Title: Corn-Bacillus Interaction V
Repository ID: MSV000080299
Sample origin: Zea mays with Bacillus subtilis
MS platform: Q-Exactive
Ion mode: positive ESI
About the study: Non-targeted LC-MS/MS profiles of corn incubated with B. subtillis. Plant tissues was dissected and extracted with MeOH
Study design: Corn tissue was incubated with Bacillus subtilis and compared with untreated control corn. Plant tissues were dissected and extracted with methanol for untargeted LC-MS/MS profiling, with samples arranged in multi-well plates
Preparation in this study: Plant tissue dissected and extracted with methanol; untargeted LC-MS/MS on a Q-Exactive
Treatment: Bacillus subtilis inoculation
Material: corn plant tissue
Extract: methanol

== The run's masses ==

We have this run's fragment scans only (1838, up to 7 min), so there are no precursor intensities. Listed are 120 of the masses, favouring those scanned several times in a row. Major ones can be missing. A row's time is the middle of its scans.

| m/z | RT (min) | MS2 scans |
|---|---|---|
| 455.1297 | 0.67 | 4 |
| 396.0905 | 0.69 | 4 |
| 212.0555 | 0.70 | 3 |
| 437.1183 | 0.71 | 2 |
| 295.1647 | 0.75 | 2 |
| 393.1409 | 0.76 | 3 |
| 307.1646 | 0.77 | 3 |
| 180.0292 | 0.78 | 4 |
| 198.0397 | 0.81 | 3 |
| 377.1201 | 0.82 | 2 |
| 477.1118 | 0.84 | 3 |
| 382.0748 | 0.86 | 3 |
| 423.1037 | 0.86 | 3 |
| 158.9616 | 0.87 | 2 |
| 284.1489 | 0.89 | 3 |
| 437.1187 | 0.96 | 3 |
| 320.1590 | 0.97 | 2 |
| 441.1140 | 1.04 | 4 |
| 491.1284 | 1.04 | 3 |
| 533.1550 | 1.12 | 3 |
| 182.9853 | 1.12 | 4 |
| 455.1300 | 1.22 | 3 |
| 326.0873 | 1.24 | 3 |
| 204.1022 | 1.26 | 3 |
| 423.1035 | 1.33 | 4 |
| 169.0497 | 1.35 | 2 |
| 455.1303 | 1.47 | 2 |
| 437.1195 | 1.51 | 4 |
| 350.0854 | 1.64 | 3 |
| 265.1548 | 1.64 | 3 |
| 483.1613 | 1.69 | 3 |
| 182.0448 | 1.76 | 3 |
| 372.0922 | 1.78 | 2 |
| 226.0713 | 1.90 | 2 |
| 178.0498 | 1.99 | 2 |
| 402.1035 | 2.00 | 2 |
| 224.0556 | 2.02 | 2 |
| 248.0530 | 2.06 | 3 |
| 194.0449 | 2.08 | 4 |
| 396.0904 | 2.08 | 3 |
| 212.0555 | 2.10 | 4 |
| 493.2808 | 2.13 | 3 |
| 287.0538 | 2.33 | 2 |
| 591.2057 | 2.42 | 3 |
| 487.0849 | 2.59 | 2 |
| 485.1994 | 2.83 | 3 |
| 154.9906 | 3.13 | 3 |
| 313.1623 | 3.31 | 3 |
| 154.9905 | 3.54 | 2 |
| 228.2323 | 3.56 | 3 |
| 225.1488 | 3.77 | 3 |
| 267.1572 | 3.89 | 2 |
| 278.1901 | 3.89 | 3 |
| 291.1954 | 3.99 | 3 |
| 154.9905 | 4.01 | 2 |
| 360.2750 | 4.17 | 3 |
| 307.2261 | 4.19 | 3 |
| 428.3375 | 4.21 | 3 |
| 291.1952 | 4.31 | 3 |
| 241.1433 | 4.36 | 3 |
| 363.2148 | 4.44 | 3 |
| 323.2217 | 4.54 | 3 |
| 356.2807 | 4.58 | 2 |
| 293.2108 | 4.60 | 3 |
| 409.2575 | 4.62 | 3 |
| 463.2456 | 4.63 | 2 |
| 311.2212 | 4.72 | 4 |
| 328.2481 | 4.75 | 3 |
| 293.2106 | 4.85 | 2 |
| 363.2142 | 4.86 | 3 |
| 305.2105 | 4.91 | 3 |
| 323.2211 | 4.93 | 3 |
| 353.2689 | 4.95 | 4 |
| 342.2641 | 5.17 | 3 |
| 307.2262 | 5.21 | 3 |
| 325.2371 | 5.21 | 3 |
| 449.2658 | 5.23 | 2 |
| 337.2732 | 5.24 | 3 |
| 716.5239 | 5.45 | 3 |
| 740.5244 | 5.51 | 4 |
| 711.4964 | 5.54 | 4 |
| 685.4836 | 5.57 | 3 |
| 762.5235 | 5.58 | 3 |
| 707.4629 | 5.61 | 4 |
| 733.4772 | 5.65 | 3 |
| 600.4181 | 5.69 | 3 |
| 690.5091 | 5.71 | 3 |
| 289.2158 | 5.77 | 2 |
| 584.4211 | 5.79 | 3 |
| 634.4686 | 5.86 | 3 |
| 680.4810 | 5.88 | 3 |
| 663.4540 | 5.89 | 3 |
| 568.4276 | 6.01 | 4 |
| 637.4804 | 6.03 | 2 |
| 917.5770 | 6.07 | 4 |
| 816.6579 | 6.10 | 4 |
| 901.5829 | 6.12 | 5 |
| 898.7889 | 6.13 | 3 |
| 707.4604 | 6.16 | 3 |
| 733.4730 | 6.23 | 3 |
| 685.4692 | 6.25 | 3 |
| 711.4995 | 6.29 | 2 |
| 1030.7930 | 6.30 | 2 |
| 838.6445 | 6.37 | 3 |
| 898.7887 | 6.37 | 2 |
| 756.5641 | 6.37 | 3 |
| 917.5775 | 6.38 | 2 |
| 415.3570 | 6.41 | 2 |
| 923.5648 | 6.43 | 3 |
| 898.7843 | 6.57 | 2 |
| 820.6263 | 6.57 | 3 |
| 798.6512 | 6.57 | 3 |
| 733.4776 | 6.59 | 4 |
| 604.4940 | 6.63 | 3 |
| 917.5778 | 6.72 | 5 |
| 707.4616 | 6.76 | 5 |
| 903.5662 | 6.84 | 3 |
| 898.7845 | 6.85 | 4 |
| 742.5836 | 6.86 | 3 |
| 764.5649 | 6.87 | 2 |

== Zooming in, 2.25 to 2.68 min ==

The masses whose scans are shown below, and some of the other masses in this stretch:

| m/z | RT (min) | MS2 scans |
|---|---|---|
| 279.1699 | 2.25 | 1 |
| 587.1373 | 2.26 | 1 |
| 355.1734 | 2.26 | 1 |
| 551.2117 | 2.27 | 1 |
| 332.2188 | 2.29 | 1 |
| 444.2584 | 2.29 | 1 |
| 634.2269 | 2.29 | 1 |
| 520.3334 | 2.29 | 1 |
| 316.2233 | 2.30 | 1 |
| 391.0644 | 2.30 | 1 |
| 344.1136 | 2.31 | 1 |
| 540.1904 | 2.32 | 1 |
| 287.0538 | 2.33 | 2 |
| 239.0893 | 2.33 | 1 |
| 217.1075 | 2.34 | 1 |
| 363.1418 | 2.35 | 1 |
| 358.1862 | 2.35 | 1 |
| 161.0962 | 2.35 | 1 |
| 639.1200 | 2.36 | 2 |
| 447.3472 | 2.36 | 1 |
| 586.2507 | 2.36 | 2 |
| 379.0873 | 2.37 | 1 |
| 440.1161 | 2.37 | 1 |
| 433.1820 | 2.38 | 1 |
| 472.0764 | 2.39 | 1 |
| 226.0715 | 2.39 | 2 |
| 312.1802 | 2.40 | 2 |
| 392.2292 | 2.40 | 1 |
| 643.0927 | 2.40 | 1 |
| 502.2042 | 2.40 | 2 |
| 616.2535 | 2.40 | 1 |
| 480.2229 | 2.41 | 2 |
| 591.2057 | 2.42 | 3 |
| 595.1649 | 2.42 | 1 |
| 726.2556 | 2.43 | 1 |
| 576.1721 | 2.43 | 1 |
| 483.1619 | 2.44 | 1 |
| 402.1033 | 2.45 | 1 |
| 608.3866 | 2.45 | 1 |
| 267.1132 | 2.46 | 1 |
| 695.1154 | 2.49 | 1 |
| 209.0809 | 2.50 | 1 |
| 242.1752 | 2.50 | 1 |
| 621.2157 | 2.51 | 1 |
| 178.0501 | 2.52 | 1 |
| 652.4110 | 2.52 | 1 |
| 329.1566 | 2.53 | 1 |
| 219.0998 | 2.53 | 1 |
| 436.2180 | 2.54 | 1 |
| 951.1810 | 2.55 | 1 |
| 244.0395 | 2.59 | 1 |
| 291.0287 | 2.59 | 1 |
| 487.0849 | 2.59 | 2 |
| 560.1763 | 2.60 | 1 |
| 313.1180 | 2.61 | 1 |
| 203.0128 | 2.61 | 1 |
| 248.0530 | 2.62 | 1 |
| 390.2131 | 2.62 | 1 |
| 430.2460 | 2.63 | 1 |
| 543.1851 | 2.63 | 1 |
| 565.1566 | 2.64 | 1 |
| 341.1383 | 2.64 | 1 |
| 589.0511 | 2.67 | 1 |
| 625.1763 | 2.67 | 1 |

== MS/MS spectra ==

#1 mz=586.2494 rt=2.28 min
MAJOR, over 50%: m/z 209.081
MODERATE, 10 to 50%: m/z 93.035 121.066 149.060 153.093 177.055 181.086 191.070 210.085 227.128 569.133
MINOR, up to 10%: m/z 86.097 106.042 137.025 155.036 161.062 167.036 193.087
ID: Tentatively Citrusin B, COc1cc(C(O)C(CO)Oc2c(OC)cc(C=CCO)cc2OC)ccc1OC1OC(CO)C(O)C(O)C1O or a related isomer (C27H36O13, [M+NH4]+). A better scan would help confirm this. Estimated probability 0.52.
Fragment ions:
227.128: C12H19O4+
209.081: C11H13O4+
193.087: C11H13O3+
191.070: C11H11O3+
181.086: C10H13O3+
177.055: C10H9O3+
149.060: C9H9O2+
Ranked candidates for C27H36O13 [M+NH4]+:
0.27 Citrusin B, COc1cc(C(O)C(CO)Oc2c(OC)cc(C=CCO)cc2OC)ccc1OC1OC(CO)C(O)C(O)C1O
0.10 Guaiacylglycerol beta-sinapyl ether 7-O-glucoside, COc1cc(C(OC2OC(CO)C(O)C(O)C2O)C(CO)Oc2c(OC)cc(C=CCO)cc2OC)ccc1O
0.03 COc1cc(C(O)C(CO)Oc2c(OC)cc(C=CCOC3OC(CO)C(O)C(O)C3O)cc2OC)ccc1O
0.60 none of these

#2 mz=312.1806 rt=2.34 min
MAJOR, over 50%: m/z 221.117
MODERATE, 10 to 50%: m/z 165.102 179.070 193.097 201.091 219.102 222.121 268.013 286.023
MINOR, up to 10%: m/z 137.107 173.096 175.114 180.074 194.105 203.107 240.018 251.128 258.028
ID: Ranked ion formulas (unconfirmed): C16H26NO5+, score 0.18. Losses from the precursor: C3H9NO2 to 221.117.

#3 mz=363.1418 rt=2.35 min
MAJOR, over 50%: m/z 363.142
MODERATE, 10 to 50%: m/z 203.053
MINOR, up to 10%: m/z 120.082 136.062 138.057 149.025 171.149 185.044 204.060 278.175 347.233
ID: Likely formula C17H24O7 ([M+Na]+, ion C17H24NaO7+). A better scan would help confirm this. Estimated probability 0.72.
Fragment ions:
363.142: C17H24NaO7+ precursor
203.053: C6H12NaO6+
185.044: C8H9O5+

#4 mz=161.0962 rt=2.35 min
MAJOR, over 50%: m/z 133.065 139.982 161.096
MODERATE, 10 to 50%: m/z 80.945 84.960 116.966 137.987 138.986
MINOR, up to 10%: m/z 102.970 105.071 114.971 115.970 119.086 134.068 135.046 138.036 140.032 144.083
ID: Best ion formula, uncertain: C11H13O+. A better scan would help confirm this. Some main peaks are unassigned, so the spectrum may be mixed.

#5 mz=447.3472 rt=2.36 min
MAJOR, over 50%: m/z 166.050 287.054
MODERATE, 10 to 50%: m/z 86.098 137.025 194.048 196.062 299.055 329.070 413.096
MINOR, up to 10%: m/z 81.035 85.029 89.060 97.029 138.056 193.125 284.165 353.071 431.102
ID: Fragments with one fitting formula: 138.056 C7H8NO2+, 97.029 C5H5O2+, 89.060 C4H9O2+, 85.029 C4H5O2+, 81.035 C5H5O+.

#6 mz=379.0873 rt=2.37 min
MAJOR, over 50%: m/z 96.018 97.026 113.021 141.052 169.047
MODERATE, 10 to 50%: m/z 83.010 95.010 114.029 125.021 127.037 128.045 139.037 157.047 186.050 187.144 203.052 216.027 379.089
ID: Fragments with one fitting formula: 96.018 C3H2N3O+.

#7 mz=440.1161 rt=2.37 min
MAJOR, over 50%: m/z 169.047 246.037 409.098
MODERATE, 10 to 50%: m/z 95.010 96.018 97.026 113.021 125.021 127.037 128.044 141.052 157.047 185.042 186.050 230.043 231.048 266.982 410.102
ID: Likely formula C17H23NO11 ([M+Na]+, ion C17H23NNaO11+). Estimated probability 0.78.
Fragment ions:
409.098: C16H20NNaO10+•
246.037: C10H9NNaO5+
231.048: C7H12NaO7+
230.043: C10H9NNaO4+
185.042: C6H10NaO5+
169.047: C6H10NaO4+
157.047: C5H10NaO4+
141.052: C5H10NaO3+
127.037: C4H8NaO3+
125.021: C4H6NaO3+
113.021: C3H6NaO3+
97.026: C3H6NaO2+
95.010: C3H4NaO2+
Ranked candidates for C17H23NO11 [M+Na]+:
0.44 HDM2BOA-glucoside, COc1ccc2c(c1OC)OC(OC1OC(CO)C(O)C(O)C1O)C(=O)N2OC
0.56 none of these

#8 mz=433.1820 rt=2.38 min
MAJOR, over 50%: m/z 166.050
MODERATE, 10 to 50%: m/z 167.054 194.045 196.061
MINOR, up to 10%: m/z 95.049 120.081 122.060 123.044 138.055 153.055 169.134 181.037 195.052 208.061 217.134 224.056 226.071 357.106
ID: Likely formula C18H25NO10 ([M+NH4]+, ion C18H29N2O10+). Estimated probability 0.81.
Fragment ions:
226.071: C10H12NO5+
224.056: C10H10NO5+
196.061: C9H10NO4+
194.045: C9H8NO4+
166.050: C8H8NO3+

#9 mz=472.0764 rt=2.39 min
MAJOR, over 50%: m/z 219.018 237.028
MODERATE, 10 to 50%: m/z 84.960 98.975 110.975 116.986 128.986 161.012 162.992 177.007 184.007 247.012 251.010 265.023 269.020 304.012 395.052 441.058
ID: Likely metal adduct ion. Estimated probability 0.78.

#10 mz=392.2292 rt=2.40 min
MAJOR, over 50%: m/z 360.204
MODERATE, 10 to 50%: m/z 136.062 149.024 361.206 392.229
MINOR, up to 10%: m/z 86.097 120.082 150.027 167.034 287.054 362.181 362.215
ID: Losses from the precursor: CH4O to 360.204.

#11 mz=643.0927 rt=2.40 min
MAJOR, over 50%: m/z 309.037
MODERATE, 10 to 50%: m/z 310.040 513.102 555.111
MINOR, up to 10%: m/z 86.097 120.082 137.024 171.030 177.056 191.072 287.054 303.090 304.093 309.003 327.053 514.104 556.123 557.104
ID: Likely formula C27H24O17 ([M+Na]+, ion C27H24NaO17+). Estimated probability 0.98.
Fragment ions:
309.037: C15H10NaO6+

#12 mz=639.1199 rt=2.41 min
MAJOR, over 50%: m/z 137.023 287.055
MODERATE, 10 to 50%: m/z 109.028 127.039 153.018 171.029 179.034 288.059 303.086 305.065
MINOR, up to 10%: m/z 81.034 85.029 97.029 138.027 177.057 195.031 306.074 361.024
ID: Likely formula C27H26O18 ([M+H]+, ion C27H27O18+). Estimated probability 0.72.
Fragment ions:
361.024: C9H13O15+
305.065: C15H13O7+
303.086: C16H15O6+
287.055: C15H11O6+
179.034: C9H7O4+
171.029: C7H7O5+
153.018: C7H5O4+
137.023: C7H5O3+
127.039: C6H7O3+
109.028: C6H5O2+
97.029: C5H5O2+
81.034: C5H5O+
Ranked candidates for C27H26O18 [M+H]+:
0.10 O=C(O)CC(=O)OCC1OC(OC2=C(c3ccc(O)c(O)c3)OC3C=C(O)C=C(O)C3C2=O)C(O)C(OC(=O)CC(=O)O)C1O (in silico)
0.05 O=C(O)CC(=O)OCC1OC(OC2=C(c3ccc(O)c(O)c3)OC3C=C(O)C=C(O)C3C2=O)C(O)C(O)C1OC(=O)CC(=O)O (in silico)
0.85 none of these

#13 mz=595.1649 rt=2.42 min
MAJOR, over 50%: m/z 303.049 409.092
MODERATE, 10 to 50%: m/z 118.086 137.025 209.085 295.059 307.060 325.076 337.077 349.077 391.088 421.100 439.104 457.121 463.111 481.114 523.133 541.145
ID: Best ion formula, uncertain: C27H31O15+. Estimated probability 0.81.
Fragment ions:
481.114: C25H21O10+
463.111: C18H23O14+
457.121: C16H25O15+
421.100: C16H21O13+
391.088: C15H19O12+
349.077: C13H17O11+
337.077: C12H17O11+
325.076: C11H17O11+
307.060: C18H11O5+
303.049: C15H11O7+
295.059: C17H11O5+

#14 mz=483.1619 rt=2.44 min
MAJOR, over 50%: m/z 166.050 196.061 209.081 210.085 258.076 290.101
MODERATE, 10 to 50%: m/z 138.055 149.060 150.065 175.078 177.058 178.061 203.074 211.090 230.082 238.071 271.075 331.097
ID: No confident match or formula.

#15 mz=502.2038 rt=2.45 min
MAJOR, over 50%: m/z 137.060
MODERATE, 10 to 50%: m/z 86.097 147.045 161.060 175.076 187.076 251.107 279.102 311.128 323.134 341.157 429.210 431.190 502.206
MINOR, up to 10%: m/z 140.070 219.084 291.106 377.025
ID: Likely formula C24H33NO9 ([M+Na]+, ion C24H33NNaO9+). A better scan would help confirm this. Estimated probability 0.73.
Fragment ions:
502.206: C24H33NNaO9+ precursor
431.190: C21H30NNaO7+•
341.157: C15H26NaO7+
323.134: C13H23O9+
311.128: C19H19O4+
291.106: C10H20NaO8+
251.107: C17H15O2+
219.084: C7H16NaO6+
187.076: C12H11O2+
175.076: C11H11O2+
161.060: C10H9O2+
147.045: C9H7O2+
140.070: C7H10NO2+
137.060: C8H9O2+
86.097: C5H12N+
Ranked candidates for C24H33NO9 [M+Na]+:
0.14 COc1cc(C(NCCO)C(CO)Oc2c(OC)cc(C=CCO)cc2OC)cc(OC)c1O (in silico)
0.86 none of these

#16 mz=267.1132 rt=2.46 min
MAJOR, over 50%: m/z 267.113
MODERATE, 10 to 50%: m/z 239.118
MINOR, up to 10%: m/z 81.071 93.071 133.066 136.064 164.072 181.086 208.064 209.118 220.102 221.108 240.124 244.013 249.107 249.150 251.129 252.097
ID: Likely formula C16H14N2O2 ([M+H]+, ion C16H15N2O2+). Estimated probability 0.75.
Fragment ions:
267.113: C16H15N2O2+ precursor
239.118: C15H15N2O+ (CO lost)
221.108: C15H13N2+ (CH2O2 lost)
164.072: C9H10NO2+
136.064: C7H8N2O+•
93.071: C7H9+
81.071: C6H9+

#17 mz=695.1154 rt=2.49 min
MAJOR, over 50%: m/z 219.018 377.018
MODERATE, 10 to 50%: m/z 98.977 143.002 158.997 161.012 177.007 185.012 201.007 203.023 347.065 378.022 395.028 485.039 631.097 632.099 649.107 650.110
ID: Losses from the precursor: CH2O2 to 649.107, CH2O2 + H2O to 631.097.

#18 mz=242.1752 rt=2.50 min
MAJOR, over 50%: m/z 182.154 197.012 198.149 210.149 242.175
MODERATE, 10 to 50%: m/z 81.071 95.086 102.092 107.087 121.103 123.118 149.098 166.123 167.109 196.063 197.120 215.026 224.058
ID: Likely formula C13H23NO3 ([M+H]+, ion C13H24NO3+). Estimated probability 0.73.
Fragment ions:
242.175: C13H24NO3+ precursor
210.149: C12H20NO2+ (CH4O lost)
198.149: C11H20NO2+ (C2H4O lost)
182.154: C11H20NO+ (C2H4O2 lost)
166.123: C10H16NO+ (C3H8O2 lost)
102.092: C5H12NO+
95.086: C7H11+
81.071: C6H9+

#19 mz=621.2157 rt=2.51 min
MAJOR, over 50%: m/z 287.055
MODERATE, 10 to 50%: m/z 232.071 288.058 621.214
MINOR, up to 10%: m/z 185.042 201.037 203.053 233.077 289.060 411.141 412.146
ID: Likely formula C28H38O14 ([M+Na]+, ion C28H38NaO14+). Estimated probability 1.00.
Fragment ions:
621.214: C28H38NaO14+ precursor
411.141: C21H24NaO7+
287.055: C15H11O6+
233.077: C11H14NaO4+
232.071: C11H13NaO4+•
Ranked candidates for C28H38O14 [M+Na]+:
0.10 COc1cc(C(O)C(COC2OC(CO)C(O)C(O)C2O)Oc2c(OC)cc(CC=CO)cc2OC)cc(OC)c1O
0.09 COc1cc(C(OC2OC(CO)C(O)C(O)C2O)C(CO)Oc2c(OC)cc(C=CCO)cc2OC)cc(OC)c1O
0.04 COc1cc(C=CCO)cc(OC)c1OC(CO)C(O)c1cc(OC)c(OC2OC(CO)C(O)C(O)C2O)c(OC)c1
0.77 none of these

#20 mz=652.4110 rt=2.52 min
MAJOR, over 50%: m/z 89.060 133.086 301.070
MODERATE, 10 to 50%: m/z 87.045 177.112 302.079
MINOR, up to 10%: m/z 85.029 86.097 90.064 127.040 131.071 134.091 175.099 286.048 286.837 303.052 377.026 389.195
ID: [M+NH4]+ of C28H58O15, probably HO-PEG14-OH, OCCOCCOCCOCCOCCOCCOCCOCCOCCOCCOCCOCCOCCOCCO. Estimated probability 0.79.
Fragment ions:
177.112: C8H17O4+ from *CCOCCOCCOCCO
133.086: C6H13O3+ from *CCOCCOCCO
89.060: C4H9O2+ from *CCOCCO
87.045: C4H7O2+
Ranked candidates for C28H58O15 [M+NH4]+:
0.79 HO-PEG14-OH, OCCOCCOCCOCCOCCOCCOCCOCCOCCOCCOCCOCCOCCOCCO
0.21 none of these

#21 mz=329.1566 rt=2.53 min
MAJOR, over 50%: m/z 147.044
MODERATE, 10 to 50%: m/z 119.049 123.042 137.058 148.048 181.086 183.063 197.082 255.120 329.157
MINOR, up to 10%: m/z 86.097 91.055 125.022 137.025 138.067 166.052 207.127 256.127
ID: Likely formula C14H26O7 ([M+Na]+, ion C14H26NaO7+). A better scan would help confirm this. Estimated probability 0.77.
Fragment ions:
329.157: C14H26NaO7+ precursor
255.120: C11H20NaO5+ (C3H6O2 lost)
183.063: C7H12NaO4+
147.044: C9H7O2+
137.058: C6H10NaO2+
123.042: C5H8NaO2+
119.049: C8H7O+
91.055: C7H7+

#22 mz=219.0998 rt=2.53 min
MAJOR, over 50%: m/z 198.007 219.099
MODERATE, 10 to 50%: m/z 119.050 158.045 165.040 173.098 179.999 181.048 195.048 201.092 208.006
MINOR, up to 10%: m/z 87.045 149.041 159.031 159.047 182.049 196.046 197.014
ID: Composition C11H16NaO3+; not identified further. Another ion of the same compound would help confirm this. Some main peaks are unassigned, so the spectrum may be mixed.

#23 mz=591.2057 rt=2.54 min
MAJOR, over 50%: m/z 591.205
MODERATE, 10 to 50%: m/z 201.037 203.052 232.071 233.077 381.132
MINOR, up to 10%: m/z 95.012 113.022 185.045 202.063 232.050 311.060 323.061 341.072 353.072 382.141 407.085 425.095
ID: This mass peaks at the same time as that of scan 1, and the two masses fit one molecule, C27H36O13, as [M+NH4]+ there and [M+Na]+ here. Going by this scan only: Tentatively Guaiacylglycerol beta-sinapyl ether 7-O-glucoside, COc1cc(C(OC2OC(CO)C(O)C(O)C2O)C(CO)Oc2c(OC)cc(C=CCO)cc2OC)ccc1O or a related isomer (C27H36O13, [M+Na]+). Estimated probability 0.51.
Fragment ions:
591.205: C27H36NaO13+ precursor
381.132: C20H22NaO6+
353.072: C12H17O12+
341.072: C11H17O12+
232.071: C11H13NaO4+•
203.052: C6H12NaO6+
201.037: C6H10NaO6+
185.045: C8H9O5+
113.022: C5H5O3+
Ranked candidates for C27H36O13 [M+Na]+:
0.30 Guaiacylglycerol beta-sinapyl ether 7-O-glucoside, COc1cc(C(OC2OC(CO)C(O)C(O)C2O)C(CO)Oc2c(OC)cc(C=CCO)cc2OC)ccc1O
0.08 COc1cc(C=CCO)ccc1OC(CO)C(OC1OC(CO)C(O)C(O)C1O)c1cc(OC)c(O)c(OC)c1
0.04 Citrusin B, COc1cc(C(O)C(CO)Oc2c(OC)cc(C=CCO)cc2OC)ccc1OC1OC(CO)C(O)C(O)C1O
0.58 none of these

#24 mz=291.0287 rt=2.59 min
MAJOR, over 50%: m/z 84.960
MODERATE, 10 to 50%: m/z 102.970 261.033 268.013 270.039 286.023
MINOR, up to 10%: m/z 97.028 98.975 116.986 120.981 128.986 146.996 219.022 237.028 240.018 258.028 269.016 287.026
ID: Likely calcium adduct ion: CaC11H11N2O5+. Estimated probability 0.65.

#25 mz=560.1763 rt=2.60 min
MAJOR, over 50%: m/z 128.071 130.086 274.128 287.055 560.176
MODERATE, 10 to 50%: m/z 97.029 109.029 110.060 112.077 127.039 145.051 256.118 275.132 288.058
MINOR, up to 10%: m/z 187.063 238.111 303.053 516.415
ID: Likely formula C27H29NO12 ([M+H]+, ion C27H30NO12+). Estimated probability 0.80.
Fragment ions:
560.176: C27H30NO12+ precursor
287.055: C15H11O6+
274.128: C12H20NO6+
256.118: C12H18NO5+
145.051: C9H7NO+•
130.086: C6H12NO2+
128.071: C6H10NO2+
127.039: C6H7O3+
110.060: C6H8NO+
109.029: C6H5O2+
97.029: C5H5O2+

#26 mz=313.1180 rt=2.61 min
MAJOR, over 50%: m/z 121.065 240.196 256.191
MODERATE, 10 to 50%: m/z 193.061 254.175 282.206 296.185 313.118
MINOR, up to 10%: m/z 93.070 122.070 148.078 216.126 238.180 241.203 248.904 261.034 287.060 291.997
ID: Likely formula C17H16N2O4 ([M+H]+, ion C17H17N2O4+). Some main peaks are unassigned, so the spectrum may be mixed.

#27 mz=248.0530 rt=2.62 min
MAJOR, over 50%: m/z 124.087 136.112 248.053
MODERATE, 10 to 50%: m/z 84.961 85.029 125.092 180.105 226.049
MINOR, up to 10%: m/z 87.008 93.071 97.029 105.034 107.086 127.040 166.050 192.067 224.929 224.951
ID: Composition C10H11NNaO5+; not identified further. Another ion of the same compound would help confirm this. Some main peaks are unassigned, so the spectrum may be mixed.

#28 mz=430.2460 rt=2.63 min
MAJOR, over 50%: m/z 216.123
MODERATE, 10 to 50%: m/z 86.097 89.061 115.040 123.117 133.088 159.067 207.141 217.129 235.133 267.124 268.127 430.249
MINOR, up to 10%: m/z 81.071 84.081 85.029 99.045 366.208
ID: Best ion formula, uncertain: C21H36NO8+. A better scan would help confirm this. Estimated probability 0.70.
Fragment ions:
267.124: C14H19O5+
235.133: C14H19O3+
216.123: C10H18NO4+
159.067: C10H9NO+•
123.117: C9H15+
115.040: C5H7O3+
99.045: C5H7O2+
89.061: C4H9O2+
86.097: C5H12N+
85.029: C4H5O2+
84.081: C5H10N+
81.071: C6H9+
Ranked candidates for C21H35NO8 [M+H]+:
0.40 COC(=O)CCC(=O)OCCN1C(C)(C)CC(OC(=O)CCC(=O)OC)CC1(C)C
0.60 none of these

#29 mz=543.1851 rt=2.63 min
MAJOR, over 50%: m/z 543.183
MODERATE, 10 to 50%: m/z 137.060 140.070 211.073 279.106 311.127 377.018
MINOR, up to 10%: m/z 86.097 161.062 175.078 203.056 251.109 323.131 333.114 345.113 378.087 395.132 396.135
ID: Tentatively COc1cc(C2Oc3c(OC)cc(C=CCOC4OC(CO)C(O)C(O)C4O)cc3C2CO)ccc1O or a related isomer (C26H32O11, [M+Na]+). Estimated probability 0.50.
Fragment ions:
543.183: C26H32NaO11+ precursor
333.114: C12H22NaO9+
323.131: C11H24NaO9+
211.073: C12H12NaO2+
203.056: C8H11O6+
137.060: C8H9O2+

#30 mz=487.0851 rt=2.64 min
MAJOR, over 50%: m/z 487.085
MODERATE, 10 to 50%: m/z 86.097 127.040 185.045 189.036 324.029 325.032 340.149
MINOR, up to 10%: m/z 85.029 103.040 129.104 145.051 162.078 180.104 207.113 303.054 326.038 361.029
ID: Losses from the precursor: C6H10O5 to 325.032. Fragments with one fitting formula: 103.040 C4H7O3+, 86.097 C5H12N+, 85.029 C4H5O2+. Often a marker: 86.097 (leucine or isoleucine immonium); isomers are possible.

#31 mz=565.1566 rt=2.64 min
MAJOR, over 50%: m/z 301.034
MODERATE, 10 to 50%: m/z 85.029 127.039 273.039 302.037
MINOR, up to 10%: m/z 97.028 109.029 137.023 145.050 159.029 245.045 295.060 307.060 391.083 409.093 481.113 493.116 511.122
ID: Likely formula C26H28O14 ([M+H]+, ion C26H29O14+). Estimated probability 0.96.
Fragment ions:
511.122: C26H23O11+ (3 H2O lost)
493.116: C26H21O10+
481.113: C25H21O10+
307.060: C18H11O5+
301.034: C15H9O7+
273.039: C14H9O6+
245.045: C13H9O5+
159.029: C6H7O5+
137.023: C7H5O3+
127.039: C6H7O3+
109.029: C6H5O2+
97.028: C5H5O2+
85.029: C4H5O2+

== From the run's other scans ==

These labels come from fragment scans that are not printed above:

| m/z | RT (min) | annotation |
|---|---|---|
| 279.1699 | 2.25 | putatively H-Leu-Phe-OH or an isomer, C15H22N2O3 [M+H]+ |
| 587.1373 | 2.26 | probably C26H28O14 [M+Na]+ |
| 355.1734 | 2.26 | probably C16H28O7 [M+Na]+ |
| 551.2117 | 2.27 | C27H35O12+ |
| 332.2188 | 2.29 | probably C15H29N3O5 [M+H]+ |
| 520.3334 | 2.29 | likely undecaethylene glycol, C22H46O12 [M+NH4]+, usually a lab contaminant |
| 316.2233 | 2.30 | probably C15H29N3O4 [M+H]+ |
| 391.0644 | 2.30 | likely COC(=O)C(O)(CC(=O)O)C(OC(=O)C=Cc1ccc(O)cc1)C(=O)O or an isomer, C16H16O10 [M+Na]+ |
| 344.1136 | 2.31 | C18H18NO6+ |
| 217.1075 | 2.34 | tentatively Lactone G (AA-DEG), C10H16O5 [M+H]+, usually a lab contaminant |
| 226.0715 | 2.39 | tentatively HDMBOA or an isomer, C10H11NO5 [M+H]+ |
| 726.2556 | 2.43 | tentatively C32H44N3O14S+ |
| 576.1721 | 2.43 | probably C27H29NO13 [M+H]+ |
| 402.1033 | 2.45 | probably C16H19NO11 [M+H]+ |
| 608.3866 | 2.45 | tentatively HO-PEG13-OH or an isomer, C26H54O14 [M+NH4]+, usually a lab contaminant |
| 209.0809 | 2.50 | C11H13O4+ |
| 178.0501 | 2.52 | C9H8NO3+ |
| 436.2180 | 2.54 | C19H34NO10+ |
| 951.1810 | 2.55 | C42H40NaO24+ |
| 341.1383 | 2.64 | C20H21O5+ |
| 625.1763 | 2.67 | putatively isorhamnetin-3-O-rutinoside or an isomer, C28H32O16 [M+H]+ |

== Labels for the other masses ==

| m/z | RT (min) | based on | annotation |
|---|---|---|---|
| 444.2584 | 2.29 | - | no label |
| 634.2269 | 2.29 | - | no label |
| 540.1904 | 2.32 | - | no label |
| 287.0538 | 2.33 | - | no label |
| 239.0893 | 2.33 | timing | probably [M+Na]+ of the molecule that gives 217.1075 (tentatively Lactone G (AA-DEG)), usually a lab contaminant |
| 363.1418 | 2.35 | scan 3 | probably C17H24O7 [M+Na]+ |
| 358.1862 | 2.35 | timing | probably [M+NH4]+ of the molecule that gives 363.1418 (C17H24O7) |
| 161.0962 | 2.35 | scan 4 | tentatively C11H13O+ (the spectrum may be mixed) |
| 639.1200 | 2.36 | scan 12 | probably C27H26O18 [M+H]+ |
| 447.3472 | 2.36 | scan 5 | no label |
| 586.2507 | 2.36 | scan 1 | tentatively Citrusin B or an isomer, C27H36O13 [M+NH4]+ |
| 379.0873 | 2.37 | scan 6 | no label |
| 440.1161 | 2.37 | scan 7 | probably C17H23NO11 [M+Na]+ |
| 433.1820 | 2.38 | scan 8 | probably C18H25NO10 [M+NH4]+ |
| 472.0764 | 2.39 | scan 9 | probably a metal adduct ion |
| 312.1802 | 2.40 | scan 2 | no label |
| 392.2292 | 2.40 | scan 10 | no label |
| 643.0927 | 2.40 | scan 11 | probably C27H24O17 [M+Na]+ |
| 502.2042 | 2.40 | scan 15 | probably C24H33NO9 [M+Na]+ |
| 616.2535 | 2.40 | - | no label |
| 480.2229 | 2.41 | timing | probably [M+H]+ of the molecule that gives 502.2042 (C24H33NO9) |
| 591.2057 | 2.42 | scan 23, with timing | tentatively Guaiacylglycerol beta-sinapyl ether 7-O-glucoside or an isomer, C27H36O13 [M+Na]+, though it may just be [M+Na]+ of the molecule that gives 586.2507 (tentatively Citrusin B or an isomer) |
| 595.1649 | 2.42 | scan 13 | tentatively C27H31O15+ |
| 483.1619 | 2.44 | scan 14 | no label |
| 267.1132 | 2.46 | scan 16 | probably C16H14N2O2 [M+H]+ |
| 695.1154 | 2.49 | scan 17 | no label |
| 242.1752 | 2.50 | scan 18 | probably C13H23NO3 [M+H]+ |
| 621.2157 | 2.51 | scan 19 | probably C28H38O14 [M+Na]+ |
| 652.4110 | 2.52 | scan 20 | likely HO-PEG14-OH, C28H58O15 [M+NH4]+, usually a lab contaminant |
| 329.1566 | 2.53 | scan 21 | probably C14H26O7 [M+Na]+ |
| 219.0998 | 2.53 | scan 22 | probably C11H16NaO3+ (the spectrum may be mixed) |
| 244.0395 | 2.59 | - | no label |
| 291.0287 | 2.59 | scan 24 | probably a calcium adduct ion |
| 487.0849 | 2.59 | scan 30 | no label |
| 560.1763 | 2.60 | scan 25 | probably C27H29NO12 [M+H]+ |
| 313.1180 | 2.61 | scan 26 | probably C17H16N2O4 [M+H]+ (the spectrum may be mixed) |
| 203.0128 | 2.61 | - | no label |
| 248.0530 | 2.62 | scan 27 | probably C10H11NNaO5+ (the spectrum may be mixed) |
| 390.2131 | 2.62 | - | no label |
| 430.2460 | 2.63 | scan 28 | tentatively C21H36NO8+ |
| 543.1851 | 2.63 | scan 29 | tentatively COc1cc(C2Oc3c(OC)cc(C=CCOC4OC(CO)C(O)C(O)C4O)cc3C2CO)ccc1O or an isomer, C26H32O11 [M+Na]+ |
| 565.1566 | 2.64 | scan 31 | probably C26H28O14 [M+H]+ |
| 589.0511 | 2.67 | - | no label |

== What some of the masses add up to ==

- At 2.34 min, 2 masses probably come from one molecule, tentatively Lactone G (AA-DEG) (C10H16O5), usually a lab contaminant: 217.1075 [M+H]+ and 239.0893 [M+Na]+.
- At 2.35 min, 2 masses probably come from one molecule, C17H24O7: 363.1418 [M+Na]+ and 358.1862 [M+NH4]+.
- At 2.40 min, 2 masses probably come from one molecule, C24H33NO9: 502.2042 [M+Na]+ and 480.2229 [M+H]+.